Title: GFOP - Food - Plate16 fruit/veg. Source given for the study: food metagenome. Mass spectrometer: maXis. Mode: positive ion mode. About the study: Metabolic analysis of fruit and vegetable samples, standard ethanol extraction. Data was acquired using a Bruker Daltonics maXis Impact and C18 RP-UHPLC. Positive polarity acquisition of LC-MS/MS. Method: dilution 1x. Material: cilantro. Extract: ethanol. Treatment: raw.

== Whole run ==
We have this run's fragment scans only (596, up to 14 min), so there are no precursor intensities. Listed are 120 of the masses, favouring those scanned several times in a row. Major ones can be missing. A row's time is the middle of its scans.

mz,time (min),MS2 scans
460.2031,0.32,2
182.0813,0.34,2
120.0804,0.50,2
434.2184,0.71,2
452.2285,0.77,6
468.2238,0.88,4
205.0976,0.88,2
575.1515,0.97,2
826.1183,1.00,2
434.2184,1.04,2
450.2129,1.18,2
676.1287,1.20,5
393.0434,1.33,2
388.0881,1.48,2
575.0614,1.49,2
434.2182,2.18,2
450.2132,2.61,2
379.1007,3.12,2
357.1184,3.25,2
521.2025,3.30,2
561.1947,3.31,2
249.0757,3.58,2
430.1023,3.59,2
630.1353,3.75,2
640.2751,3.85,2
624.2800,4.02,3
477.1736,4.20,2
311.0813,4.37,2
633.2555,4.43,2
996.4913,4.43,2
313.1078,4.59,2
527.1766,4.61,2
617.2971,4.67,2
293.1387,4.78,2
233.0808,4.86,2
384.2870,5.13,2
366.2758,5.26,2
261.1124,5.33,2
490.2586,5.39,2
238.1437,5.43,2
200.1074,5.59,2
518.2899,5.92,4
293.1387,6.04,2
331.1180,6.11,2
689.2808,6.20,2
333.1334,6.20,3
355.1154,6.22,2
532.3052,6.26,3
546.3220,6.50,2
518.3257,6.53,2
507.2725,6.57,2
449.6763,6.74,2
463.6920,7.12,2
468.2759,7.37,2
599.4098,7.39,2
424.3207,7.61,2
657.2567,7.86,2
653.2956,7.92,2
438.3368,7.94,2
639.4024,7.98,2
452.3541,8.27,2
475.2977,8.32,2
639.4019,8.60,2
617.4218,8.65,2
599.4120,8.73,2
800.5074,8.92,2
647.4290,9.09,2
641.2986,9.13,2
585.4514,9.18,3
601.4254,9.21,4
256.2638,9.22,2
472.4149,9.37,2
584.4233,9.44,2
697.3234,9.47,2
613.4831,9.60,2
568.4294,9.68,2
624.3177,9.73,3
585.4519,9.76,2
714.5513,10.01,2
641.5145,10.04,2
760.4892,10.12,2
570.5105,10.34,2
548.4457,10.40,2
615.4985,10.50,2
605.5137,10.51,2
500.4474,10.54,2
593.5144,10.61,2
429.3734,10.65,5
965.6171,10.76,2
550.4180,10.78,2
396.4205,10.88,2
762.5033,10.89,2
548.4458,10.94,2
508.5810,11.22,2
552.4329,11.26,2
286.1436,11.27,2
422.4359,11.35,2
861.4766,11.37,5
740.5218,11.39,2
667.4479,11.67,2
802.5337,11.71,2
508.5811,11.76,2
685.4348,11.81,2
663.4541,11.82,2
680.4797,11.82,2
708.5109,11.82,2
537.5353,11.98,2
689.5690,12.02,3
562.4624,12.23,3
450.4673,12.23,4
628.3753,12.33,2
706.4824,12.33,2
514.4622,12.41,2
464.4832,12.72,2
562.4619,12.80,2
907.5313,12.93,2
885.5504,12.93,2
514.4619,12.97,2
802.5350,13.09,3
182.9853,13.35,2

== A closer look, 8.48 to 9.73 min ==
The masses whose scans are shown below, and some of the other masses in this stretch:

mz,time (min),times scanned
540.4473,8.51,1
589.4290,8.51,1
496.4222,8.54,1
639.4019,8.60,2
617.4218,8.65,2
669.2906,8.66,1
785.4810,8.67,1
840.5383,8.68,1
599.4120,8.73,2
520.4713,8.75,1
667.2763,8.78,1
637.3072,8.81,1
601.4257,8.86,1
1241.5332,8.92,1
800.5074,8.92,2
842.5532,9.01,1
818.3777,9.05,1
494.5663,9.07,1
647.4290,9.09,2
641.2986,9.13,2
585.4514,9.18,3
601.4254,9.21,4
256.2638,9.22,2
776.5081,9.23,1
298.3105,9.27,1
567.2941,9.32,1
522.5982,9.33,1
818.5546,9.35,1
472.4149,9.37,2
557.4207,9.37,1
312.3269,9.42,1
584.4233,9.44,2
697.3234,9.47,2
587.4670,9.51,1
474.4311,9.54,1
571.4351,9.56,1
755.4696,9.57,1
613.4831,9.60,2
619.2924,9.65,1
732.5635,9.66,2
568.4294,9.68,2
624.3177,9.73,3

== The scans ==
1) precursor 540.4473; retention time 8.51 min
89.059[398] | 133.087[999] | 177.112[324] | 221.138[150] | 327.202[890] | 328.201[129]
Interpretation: The ion is C28H62NO8+.

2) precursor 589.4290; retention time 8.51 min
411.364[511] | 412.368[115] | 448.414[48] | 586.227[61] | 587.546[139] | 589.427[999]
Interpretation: Ion formula probably C30H62NaO9+. This ion alone may not settle the call.

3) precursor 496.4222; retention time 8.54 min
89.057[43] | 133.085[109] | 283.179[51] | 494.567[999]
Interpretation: Ion formula probably C26H58NO7+. This scan alone may not settle the call. Much of the strong signal is not assigned to this ion.

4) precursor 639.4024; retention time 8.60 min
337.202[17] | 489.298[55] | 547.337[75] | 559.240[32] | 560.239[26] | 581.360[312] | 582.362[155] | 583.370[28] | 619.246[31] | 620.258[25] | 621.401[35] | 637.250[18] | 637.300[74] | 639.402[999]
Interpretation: Ion formula probably C40H56NaO5+. This ion alone may not settle the call.

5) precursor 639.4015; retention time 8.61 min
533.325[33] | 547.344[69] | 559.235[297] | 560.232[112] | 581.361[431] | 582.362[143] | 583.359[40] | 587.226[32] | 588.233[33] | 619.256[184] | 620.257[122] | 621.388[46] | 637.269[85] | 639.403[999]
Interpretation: Ion formula probably C40H56NaO5+. This ion alone may not settle the call.

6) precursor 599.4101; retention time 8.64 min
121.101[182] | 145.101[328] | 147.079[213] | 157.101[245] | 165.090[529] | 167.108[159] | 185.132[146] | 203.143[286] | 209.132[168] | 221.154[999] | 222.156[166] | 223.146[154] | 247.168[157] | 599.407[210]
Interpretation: Ion formula probably C40H55O4+.

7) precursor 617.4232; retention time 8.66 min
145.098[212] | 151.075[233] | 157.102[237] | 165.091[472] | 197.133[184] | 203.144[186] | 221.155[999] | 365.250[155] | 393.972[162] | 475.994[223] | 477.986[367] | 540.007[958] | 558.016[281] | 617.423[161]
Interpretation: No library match. No formula scored well. By mass alone: 165.091 C10H13O2+, 151.075 C9H11O2+.

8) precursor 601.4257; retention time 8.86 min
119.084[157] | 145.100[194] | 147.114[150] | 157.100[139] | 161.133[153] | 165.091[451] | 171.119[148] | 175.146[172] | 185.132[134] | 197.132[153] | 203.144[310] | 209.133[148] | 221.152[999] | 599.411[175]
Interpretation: Ion formula probably C40H57O4+. This spectrum alone may not be enough to confirm it.

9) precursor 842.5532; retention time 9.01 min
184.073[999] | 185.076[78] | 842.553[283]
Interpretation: Ion formula probably C45H81NO11P+.

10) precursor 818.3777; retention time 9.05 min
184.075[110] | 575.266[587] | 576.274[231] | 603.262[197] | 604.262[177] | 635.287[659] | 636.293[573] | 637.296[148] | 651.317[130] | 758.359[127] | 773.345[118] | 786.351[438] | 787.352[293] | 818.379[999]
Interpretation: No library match. No formula scored well. Neutral losses: CH4O to 786.351.

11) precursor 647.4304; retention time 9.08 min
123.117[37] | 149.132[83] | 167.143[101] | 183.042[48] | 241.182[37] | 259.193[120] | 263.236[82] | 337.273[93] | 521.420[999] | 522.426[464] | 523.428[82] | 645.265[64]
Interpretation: C34H64O9P+; most likely C34H63O9P as [M+H]+. No structure assigned.
Possible structures for C34H63O9P [M+H]+ (probability): CCCCCC=CCC=CCCCCCCCC(=O)OC(COC(=O)CCCCCCCCCCO)COP(=O)(O)OCC (in silico) 0.11; CCCCCC=CCC=CCCCCCCCC(=O)OCC(COP(=O)(O)OCC)OC(=O)CCCCCCCCCCO (in silico) 0.05; other 0.84

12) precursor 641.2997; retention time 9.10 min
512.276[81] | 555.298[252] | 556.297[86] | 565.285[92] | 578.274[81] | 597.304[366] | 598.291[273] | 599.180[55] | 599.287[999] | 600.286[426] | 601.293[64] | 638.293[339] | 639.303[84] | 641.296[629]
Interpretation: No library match. No formula scored well. Neutral losses: C2H2O to 599.287, HNCO to 598.291, C3H2O3 to 555.298.

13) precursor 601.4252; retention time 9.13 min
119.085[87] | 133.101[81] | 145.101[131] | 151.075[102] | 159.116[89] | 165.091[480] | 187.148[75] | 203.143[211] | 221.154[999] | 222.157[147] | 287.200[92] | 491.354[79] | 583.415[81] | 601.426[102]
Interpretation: Ion formula probably C40H57O4+.

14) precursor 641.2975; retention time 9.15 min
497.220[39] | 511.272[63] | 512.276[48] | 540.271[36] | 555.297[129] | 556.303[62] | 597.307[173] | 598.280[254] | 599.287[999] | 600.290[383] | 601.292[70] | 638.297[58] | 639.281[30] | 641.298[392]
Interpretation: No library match. Formula candidates: C30H50NaO11S+, score 0.11. Neutral losses: C2H2O to 599.287, CO2 to 597.307, C3H2O3 to 555.297.

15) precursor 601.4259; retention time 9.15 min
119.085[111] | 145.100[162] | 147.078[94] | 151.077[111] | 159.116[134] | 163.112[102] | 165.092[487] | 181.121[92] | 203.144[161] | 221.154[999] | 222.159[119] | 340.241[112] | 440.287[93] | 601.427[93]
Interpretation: The ion is C40H57O4+. Likely class: Prenol lipids. This scan alone may not settle the call.

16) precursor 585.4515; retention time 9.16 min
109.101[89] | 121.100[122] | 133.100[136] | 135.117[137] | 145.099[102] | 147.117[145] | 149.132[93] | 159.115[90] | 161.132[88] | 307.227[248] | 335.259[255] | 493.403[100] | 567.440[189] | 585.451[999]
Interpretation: The ion is C37H61O5+. Likely class: Glycerolipids.

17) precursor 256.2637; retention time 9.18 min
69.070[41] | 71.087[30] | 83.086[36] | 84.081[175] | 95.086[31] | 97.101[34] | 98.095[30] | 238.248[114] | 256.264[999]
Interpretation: C16H34NO+; most likely C16H33NO as [M+H]+. No structure assigned.

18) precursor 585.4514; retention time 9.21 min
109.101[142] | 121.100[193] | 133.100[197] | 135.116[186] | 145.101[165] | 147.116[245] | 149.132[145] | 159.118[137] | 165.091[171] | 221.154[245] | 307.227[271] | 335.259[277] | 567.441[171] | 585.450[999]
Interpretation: The ion is C37H61O5+. Likely class: Glycerolipids.

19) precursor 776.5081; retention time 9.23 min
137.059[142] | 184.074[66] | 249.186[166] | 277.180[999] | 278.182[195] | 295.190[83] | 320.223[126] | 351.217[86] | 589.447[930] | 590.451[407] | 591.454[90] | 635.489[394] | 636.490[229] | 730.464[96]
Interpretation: Ion formula probably C40H75NO11P+.

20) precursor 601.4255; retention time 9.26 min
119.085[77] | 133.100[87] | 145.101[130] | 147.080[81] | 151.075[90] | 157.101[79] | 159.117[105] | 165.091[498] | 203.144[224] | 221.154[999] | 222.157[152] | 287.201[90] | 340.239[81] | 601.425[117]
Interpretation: The ion is C40H57O4+. Likely class: Prenol lipids.

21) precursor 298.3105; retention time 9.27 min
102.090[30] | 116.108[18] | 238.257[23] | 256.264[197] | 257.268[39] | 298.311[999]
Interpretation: The ion is C19H40NO+. This scan alone may not settle the call.

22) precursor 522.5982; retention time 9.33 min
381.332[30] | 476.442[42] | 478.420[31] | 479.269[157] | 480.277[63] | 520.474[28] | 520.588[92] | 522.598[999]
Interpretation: Ion formula probably C36H76N+. This scan alone may not settle the call.

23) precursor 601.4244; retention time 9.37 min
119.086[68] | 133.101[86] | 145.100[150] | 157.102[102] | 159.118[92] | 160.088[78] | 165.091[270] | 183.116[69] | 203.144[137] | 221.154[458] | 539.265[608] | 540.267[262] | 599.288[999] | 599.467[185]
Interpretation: The ion is C40H57O4+. This scan alone may not settle the call. Much of the strong signal is not assigned to this ion.

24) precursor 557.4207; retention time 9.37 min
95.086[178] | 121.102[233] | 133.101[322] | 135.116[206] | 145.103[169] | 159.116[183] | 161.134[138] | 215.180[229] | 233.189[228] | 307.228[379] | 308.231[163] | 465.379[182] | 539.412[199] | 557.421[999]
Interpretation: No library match. No formula scored well. By mass alone: 159.116 C12H15+, 135.116 C10H15+, 133.101 C10H13+, 95.086 C7H11+.

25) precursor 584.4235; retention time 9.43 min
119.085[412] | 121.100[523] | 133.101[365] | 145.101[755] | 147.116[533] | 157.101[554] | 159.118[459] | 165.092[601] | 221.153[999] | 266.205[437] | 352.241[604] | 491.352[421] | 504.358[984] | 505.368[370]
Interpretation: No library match. No formula scored well. By mass alone: 157.101 C12H13+, 147.116 C11H15+, 145.101 C11H13+, 133.101 C10H13+, 119.085 C9H11+.

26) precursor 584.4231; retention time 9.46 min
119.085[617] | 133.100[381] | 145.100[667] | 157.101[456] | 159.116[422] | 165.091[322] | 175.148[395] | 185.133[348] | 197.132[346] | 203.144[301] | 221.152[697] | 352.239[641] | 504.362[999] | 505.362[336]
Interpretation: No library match. No formula scored well. By mass alone: 159.116 C12H15+, 157.101 C12H13+, 145.100 C11H13+, 133.100 C10H13+, 119.085 C9H11+.

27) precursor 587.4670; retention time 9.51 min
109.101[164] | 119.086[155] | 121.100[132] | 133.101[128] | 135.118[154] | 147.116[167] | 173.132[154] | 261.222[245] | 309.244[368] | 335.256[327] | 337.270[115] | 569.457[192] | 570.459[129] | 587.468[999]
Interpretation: The ion is C37H63O5+.

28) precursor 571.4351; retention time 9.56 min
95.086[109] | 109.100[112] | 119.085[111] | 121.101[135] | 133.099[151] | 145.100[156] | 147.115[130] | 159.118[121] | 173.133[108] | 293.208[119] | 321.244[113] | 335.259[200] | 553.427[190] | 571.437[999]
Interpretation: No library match. No formula scored well. By mass alone: 145.100 C11H13+, 121.101 C9H13+, 119.085 C9H11+.

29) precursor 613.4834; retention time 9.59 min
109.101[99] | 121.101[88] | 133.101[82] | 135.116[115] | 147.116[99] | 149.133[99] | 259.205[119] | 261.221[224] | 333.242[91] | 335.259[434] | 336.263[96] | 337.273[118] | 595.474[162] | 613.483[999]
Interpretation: C39H65O5+; most likely C39H64O5 as [M+H]+. No structure assigned.

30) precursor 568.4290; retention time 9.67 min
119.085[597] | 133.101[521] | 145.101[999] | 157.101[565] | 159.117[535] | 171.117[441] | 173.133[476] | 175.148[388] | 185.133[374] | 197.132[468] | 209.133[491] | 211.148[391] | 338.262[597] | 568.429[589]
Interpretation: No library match. No formula scored well. By mass alone: 159.117 C12H15+, 157.101 C12H13+, 145.101 C11H13+, 133.101 C10H13+, 119.085 C9H11+.

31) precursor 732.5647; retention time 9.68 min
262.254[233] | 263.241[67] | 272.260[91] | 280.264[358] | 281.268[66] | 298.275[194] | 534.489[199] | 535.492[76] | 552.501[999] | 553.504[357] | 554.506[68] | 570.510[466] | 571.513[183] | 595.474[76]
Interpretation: The ion is C40H78NO10+.

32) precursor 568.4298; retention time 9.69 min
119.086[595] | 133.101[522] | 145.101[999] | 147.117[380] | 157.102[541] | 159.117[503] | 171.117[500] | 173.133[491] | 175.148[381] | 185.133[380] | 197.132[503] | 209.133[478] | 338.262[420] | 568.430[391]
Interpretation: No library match. No formula scored well. By mass alone: 171.117 C13H15+, 159.117 C12H15+, 145.101 C11H13+, 133.101 C10H13+, 119.086 C9H11+.

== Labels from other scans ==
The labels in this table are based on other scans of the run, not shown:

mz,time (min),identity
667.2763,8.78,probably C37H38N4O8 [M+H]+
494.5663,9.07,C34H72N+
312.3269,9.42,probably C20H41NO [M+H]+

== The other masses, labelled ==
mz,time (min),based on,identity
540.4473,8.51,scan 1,C28H62NO8+
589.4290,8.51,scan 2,tentatively C30H62NaO9+
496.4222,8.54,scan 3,tentatively C26H58NO7+ (the spectrum may be mixed)
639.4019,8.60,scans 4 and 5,tentatively C40H56NaO5+
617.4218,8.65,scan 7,not assigned
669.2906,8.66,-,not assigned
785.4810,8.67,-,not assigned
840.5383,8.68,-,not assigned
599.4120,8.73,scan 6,tentatively C40H55O4+
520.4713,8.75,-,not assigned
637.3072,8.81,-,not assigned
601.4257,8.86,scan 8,tentatively C40H57O4+
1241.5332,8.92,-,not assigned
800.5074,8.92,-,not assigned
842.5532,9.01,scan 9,tentatively C45H81NO11P+
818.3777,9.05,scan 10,not assigned
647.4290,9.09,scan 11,probably C34H63O9P [M+H]+
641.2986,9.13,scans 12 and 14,not assigned
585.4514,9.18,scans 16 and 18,C37H61O5+
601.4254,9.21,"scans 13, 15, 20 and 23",tentatively C40H57O4+
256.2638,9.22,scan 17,probably C16H33NO [M+H]+
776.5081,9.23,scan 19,tentatively C40H75NO11P+
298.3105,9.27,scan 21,probably C19H40NO+
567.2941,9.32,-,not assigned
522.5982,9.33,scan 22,tentatively C36H76N+
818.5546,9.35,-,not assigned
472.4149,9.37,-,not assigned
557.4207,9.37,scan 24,not assigned
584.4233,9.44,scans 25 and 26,not assigned
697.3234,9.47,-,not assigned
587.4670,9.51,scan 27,C37H63O5+
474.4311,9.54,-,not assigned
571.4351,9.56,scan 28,not assigned
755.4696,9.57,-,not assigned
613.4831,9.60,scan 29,probably C39H64O5 [M+H]+
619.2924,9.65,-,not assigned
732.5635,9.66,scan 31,probably C40H78NO10+
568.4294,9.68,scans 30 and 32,not assigned
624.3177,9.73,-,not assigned